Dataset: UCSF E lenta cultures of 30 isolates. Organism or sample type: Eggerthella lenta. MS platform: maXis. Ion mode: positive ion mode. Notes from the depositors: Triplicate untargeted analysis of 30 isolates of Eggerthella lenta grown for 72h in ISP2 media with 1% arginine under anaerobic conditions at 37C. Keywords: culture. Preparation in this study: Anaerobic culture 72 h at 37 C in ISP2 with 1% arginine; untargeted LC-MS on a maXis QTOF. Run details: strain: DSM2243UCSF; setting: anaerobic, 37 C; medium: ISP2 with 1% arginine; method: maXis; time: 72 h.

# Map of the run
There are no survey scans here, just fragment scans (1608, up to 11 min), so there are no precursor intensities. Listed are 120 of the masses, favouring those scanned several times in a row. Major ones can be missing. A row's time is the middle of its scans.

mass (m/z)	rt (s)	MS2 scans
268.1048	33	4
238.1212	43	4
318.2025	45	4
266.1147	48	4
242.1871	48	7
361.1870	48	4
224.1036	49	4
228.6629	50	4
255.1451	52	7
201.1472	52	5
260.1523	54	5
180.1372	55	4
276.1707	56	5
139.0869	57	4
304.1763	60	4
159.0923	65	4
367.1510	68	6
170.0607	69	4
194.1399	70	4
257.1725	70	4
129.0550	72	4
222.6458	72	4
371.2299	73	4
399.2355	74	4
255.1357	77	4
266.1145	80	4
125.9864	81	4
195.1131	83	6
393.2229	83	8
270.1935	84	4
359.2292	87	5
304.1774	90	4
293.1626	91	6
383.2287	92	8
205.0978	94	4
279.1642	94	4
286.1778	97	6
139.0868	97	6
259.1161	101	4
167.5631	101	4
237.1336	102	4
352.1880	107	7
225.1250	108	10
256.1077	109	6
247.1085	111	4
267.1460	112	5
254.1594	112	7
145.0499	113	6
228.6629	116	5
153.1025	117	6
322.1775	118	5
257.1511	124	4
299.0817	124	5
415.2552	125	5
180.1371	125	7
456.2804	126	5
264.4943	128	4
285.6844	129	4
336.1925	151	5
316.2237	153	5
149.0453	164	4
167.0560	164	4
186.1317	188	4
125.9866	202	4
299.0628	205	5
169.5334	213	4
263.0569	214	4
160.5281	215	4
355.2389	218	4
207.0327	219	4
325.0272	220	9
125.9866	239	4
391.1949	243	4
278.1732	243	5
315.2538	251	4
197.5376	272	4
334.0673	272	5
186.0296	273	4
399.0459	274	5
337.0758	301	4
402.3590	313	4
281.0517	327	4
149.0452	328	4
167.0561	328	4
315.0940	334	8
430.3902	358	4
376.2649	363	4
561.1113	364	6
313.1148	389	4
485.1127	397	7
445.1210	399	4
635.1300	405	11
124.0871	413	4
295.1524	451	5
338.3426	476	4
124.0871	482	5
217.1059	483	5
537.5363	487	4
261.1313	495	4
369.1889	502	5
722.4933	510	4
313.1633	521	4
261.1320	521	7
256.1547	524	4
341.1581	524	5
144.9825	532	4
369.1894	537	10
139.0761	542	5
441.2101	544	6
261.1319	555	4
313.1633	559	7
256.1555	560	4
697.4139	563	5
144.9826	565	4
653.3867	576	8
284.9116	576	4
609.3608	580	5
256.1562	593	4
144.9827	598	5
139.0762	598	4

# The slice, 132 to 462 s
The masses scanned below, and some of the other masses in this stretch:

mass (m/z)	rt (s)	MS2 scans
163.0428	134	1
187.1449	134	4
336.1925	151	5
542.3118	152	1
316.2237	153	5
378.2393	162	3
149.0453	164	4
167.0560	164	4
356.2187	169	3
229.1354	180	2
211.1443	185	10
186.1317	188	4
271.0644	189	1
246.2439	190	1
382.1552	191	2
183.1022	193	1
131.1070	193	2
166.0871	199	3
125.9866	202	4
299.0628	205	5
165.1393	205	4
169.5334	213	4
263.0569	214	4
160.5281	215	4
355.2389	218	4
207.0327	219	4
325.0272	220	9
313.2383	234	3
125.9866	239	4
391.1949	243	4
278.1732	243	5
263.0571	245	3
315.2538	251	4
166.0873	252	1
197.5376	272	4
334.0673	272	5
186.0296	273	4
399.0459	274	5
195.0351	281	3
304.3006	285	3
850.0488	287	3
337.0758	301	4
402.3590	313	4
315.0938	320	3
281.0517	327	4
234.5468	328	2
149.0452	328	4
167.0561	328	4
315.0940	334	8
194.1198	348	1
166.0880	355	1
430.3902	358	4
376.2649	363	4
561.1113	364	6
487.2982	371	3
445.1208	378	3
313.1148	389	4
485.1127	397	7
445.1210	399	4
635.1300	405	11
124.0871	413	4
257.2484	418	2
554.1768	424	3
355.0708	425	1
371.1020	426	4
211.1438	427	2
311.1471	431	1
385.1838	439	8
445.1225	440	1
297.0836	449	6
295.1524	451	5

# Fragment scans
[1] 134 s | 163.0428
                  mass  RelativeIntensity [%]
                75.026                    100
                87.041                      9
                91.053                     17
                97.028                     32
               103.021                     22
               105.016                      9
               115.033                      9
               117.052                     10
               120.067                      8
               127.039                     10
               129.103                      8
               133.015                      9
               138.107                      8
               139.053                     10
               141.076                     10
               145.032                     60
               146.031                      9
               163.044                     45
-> Ion C6H11O3S+, likely [M+H]+ of C6H10O3S; structure open. Confidence 0.78.
Fragment ions:
- m/z 75.026 C3H7S+ (loss of C3H4O3)
- m/z 97.028 C5H5O2+
- m/z 103.021 C4H7OS+ (loss of C2H4O2)
- m/z 127.039 C6H7O3+
- m/z 145.032 C6H9O2S+ (loss of H2O)
- m/z 163.044 C6H11O3S+ precursor

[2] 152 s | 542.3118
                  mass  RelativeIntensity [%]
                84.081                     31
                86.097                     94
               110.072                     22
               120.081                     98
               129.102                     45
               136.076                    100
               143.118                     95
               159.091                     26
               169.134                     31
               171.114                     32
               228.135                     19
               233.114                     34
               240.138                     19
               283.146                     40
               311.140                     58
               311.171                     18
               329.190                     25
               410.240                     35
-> Low-mass fragments fit 169.134 C9H17N2O+, 143.118 C7H15N2O+, 120.081 C8H10N+, 86.097 C5H12N+, 84.081 C5H10N+.

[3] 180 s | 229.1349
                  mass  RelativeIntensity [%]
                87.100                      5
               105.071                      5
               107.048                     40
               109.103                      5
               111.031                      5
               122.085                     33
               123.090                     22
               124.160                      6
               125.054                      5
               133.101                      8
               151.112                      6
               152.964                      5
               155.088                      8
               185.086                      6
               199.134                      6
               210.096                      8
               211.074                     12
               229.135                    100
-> Tentative composition C14H17N2O+. A better scan would help confirm this.

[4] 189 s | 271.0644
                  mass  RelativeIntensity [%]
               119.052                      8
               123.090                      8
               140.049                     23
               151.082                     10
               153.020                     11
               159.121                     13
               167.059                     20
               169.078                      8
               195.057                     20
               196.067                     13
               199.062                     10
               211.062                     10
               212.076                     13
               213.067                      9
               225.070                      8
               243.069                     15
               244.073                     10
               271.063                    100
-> Mass differences fit CO to 243.069.

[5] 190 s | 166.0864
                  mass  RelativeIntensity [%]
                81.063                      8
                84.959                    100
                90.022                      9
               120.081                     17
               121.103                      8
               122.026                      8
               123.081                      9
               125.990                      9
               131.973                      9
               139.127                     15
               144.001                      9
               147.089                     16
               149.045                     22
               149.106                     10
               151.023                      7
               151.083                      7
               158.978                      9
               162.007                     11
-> Ion C9H12NO2+, likely [M+H]+ of C9H11NO2; structure open. Much of the strong signal is not assigned to this ion.

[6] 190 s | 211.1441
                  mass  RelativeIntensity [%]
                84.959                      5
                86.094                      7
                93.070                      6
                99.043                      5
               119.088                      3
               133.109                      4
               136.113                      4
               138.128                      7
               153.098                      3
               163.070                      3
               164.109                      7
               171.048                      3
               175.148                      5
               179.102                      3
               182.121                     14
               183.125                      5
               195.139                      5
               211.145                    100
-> Tentative composition C11H19N2O2+.

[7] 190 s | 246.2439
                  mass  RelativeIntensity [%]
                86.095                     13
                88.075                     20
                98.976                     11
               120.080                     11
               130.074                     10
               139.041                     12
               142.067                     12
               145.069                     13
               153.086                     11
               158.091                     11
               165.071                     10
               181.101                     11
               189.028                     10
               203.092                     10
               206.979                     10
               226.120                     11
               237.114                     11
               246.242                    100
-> Tentative composition C14H32NO2+.

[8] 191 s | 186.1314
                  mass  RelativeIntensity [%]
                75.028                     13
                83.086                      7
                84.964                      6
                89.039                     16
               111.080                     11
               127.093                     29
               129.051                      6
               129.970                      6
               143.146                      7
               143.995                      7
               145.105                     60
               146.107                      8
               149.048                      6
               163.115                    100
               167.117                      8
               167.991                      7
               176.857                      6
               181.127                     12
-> Low-mass fragments fit 83.086 C6H11+.

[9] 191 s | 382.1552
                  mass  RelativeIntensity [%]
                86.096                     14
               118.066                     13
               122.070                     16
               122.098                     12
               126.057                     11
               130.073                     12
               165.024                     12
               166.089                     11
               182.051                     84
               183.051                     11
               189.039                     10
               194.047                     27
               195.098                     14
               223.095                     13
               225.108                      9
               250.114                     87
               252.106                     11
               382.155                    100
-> Ion C16H24N5O4S+, likely [M+H]+ of C16H23N5O4S; structure open. Confidence 0.74.
Ranked candidates for C16H23N5O4S [M+H]+:
- CSc1nc(NCC=C(C)C)c2ncn(C3OC(CO)C(O)C3O)c2n1 (0.38)
- CSc1nc2c(NCC=C(C)C)ncnc2n1C1OC(CO)C(O)C1O (0.09)
- C=C(C)CCNc1nc(SC)nc2c1ncn2C1OC(CO)C(O)C1O (0.09)
- none of these (0.44)
Fragment ions:
- m/z 86.096 C5H12N+
- m/z 118.066 C8H8N+
- m/z 122.098 C8H12N+
- m/z 165.024 C8H7NOS+•
- m/z 182.051 C8H10N2OS+•
- m/z 183.051 C6H7N4O3+ (loss of C10H17NOS)
- m/z 223.095 C10H13N3O3+•
- m/z 250.114 C13H18N2OS+•
- m/z 252.106 C13H18NO2S+ (loss of C3H6N4O2)
- m/z 382.155 C16H24N5O4S+ precursor

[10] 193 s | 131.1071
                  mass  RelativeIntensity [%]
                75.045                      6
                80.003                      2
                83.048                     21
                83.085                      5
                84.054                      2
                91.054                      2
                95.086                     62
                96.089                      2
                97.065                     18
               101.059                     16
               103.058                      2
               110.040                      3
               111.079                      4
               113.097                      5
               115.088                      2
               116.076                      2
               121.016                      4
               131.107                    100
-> Ion C7H15O2+, likely [M+H]+ of C7H14O2; structure open. A better scan would help confirm this. Confidence 0.89.
Fragment ions:
- m/z 75.045 C3H7O2+ (loss of C4H8)
- m/z 83.085 C6H11+ (loss of CH4O2)
- m/z 95.086 C7H11+ (loss of 2 H2O)
- m/z 97.065 C6H9O+
- m/z 113.097 C7H13O+ (loss of H2O)
- m/z 131.107 C7H15O2+ precursor

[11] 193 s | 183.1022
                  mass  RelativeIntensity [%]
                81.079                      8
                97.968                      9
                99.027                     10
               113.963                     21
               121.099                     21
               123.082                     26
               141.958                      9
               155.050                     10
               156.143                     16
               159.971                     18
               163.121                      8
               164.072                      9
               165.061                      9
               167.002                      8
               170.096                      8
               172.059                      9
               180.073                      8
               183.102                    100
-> Tentative composition C10H15O3+.

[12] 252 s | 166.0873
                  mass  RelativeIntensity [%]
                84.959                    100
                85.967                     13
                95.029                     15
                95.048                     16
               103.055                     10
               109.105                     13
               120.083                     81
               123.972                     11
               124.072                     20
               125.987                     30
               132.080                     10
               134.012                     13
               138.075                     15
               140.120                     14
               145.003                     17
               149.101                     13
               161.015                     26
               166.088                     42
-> Low-mass fragments fit 103.055 C8H7+.

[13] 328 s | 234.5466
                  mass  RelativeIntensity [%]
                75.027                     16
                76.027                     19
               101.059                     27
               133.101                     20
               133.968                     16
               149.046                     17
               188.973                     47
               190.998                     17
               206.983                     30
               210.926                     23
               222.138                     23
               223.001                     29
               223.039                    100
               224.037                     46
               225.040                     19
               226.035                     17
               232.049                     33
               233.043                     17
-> No confident match or formula.

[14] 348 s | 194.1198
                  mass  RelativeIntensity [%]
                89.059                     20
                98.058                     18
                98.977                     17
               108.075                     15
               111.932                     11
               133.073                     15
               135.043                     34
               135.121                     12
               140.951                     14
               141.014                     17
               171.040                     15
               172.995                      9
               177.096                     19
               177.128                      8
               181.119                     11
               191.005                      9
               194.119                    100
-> Low-mass fragments fit 89.059 C4H9O2+.

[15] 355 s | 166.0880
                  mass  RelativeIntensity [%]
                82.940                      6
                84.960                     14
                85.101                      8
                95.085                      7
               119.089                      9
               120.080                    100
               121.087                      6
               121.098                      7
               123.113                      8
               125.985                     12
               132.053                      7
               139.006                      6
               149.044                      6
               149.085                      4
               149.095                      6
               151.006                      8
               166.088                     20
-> Likely Phenylalanine, NC(Cc1ccccc1)C(=O)O (C9H11NO2, [M+H]+). Confidence 0.86. Likely class: Carboxylic acids and derivatives.
Ranked candidates for C9H11NO2 [M+H]+:
- Phenylalanine, NC(Cc1ccccc1)C(=O)O (0.86)
- none of these (0.14)
Fragment ions:
- m/z 95.085 C7H11+ (loss of C2HNO2)
- m/z 120.080 C8H10N+ phenylalanine immonium
- m/z 166.088 C9H12NO2+ precursor

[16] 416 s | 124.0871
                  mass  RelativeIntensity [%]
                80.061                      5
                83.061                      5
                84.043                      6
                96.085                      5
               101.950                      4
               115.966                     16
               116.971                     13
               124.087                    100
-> Ion formula C6H10N3+; adduct and structure open. A better scan would help confirm this.

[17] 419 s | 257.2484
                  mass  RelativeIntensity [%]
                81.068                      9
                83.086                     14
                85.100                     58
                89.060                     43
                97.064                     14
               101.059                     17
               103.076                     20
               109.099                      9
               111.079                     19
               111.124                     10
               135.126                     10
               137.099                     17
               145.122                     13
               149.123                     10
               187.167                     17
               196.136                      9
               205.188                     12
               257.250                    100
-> Ion formula C16H33O2+; adduct and structure open.

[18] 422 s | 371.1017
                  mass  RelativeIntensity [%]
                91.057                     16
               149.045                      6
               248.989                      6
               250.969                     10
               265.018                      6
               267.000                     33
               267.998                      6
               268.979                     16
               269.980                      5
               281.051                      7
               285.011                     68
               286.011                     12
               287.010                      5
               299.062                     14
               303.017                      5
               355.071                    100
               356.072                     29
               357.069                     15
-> Reads as siloxane background ion. Confidence 0.95.

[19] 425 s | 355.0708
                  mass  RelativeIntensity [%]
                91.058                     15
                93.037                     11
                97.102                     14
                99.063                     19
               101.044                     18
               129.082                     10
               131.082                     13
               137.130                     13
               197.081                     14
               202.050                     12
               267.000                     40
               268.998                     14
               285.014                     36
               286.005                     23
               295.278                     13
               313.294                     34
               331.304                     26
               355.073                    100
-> Low-mass fragments fit 97.102 C7H13+.

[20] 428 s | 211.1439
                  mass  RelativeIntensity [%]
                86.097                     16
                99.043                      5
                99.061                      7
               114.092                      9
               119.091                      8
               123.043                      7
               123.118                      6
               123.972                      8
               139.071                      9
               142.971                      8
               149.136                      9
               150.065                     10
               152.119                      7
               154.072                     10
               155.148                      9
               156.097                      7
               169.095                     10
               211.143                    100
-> Tentative composition C11H19N2O2+. A better scan would help confirm this.

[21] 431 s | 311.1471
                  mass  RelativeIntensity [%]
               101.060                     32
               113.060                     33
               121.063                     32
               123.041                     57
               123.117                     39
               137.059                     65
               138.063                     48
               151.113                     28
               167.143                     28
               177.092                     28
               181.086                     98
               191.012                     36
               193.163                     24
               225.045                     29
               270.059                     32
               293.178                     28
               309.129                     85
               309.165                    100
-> Low-mass fragments fit 151.113 C10H15O+, 123.117 C9H15+.

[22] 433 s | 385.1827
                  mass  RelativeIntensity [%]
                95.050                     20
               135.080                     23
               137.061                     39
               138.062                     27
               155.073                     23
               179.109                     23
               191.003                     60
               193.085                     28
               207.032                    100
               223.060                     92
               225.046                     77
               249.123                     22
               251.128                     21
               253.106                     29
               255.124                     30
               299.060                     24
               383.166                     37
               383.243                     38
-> Reads as siloxane background ion. A better scan would help confirm this. Confidence 0.93.

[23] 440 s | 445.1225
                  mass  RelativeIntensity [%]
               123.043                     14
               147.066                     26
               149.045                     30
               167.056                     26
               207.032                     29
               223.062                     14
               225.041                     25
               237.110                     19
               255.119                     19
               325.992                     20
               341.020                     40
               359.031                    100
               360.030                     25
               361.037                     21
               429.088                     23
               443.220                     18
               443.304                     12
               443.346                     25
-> Reads as siloxane background ion. Confidence 0.54.

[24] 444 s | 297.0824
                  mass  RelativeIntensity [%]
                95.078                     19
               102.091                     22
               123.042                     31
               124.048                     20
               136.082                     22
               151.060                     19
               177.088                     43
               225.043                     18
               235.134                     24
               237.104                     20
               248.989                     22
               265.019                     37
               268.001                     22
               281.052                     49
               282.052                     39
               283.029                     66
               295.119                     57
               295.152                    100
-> Tentative composition C12H13F3N2NaO2+. A better scan would help confirm this. Much of the strong signal is not assigned to this ion.

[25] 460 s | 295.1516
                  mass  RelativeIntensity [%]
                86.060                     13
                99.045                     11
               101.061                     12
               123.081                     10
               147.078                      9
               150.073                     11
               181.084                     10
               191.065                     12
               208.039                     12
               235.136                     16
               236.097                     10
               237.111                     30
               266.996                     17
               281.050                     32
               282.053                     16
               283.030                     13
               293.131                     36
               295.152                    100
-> Low-mass fragments fit 123.081 C8H11O+, 99.045 C5H7O2+, 86.060 C4H8NO+.

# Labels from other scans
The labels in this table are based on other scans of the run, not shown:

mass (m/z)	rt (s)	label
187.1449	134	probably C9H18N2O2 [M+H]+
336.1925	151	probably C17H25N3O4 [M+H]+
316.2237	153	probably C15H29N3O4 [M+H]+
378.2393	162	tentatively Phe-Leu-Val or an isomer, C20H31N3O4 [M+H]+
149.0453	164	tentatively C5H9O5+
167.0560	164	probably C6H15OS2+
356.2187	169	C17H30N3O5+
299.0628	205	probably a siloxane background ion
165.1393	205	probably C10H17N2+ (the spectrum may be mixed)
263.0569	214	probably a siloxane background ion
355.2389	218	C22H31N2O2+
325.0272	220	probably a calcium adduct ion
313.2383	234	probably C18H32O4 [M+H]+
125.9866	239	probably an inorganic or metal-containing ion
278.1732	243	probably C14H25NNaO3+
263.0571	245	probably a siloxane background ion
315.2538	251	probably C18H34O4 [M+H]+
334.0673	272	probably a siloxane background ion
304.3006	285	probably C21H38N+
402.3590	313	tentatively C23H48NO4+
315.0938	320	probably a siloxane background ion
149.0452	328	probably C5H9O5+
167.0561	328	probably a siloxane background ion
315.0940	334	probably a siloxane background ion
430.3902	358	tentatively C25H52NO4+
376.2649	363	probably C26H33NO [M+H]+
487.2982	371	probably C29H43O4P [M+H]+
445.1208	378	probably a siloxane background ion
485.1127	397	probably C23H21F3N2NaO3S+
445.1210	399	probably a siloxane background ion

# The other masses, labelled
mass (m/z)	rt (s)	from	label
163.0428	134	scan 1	probably C6H10O3S [M+H]+
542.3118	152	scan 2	unknown
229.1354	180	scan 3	tentatively C14H17N2O+
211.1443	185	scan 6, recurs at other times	tentatively C11H19N2O2+ (perhaps background, or a peak's tail)
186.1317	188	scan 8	unknown
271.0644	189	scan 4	unknown
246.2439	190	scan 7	tentatively C14H32NO2+
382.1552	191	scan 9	probably C16H23N5O4S [M+H]+
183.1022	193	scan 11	tentatively C10H15O3+
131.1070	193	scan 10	probably C7H14O2 [M+H]+
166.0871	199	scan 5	probably C9H11NO2 [M+H]+ (the spectrum may be mixed)
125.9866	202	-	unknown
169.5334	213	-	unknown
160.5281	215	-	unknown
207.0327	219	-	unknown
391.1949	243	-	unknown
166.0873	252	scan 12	unknown
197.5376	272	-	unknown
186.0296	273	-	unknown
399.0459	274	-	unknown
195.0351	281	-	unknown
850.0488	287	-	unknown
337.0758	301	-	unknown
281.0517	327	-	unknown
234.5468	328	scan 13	unknown
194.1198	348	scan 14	unknown
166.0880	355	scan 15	likely Phenylalanine, C9H11NO2 [M+H]+
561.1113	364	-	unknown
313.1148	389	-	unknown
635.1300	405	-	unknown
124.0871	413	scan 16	probably C6H10N3+
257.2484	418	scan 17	probably C16H33O2+
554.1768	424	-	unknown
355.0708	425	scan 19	unknown
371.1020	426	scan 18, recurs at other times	probably a siloxane background ion (perhaps background, or a peak's tail)
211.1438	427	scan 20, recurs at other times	tentatively C11H19N2O2+ (perhaps background, or a peak's tail)
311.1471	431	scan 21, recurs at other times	unknown (perhaps background, or a peak's tail)
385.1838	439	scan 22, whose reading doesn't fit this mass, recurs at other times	unknown (perhaps background, or a peak's tail)
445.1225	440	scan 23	probably a siloxane background ion
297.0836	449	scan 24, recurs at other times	tentatively C12H13F3N2NaO2+ (the spectrum may be mixed) (perhaps background, or a peak's tail)
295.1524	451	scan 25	unknown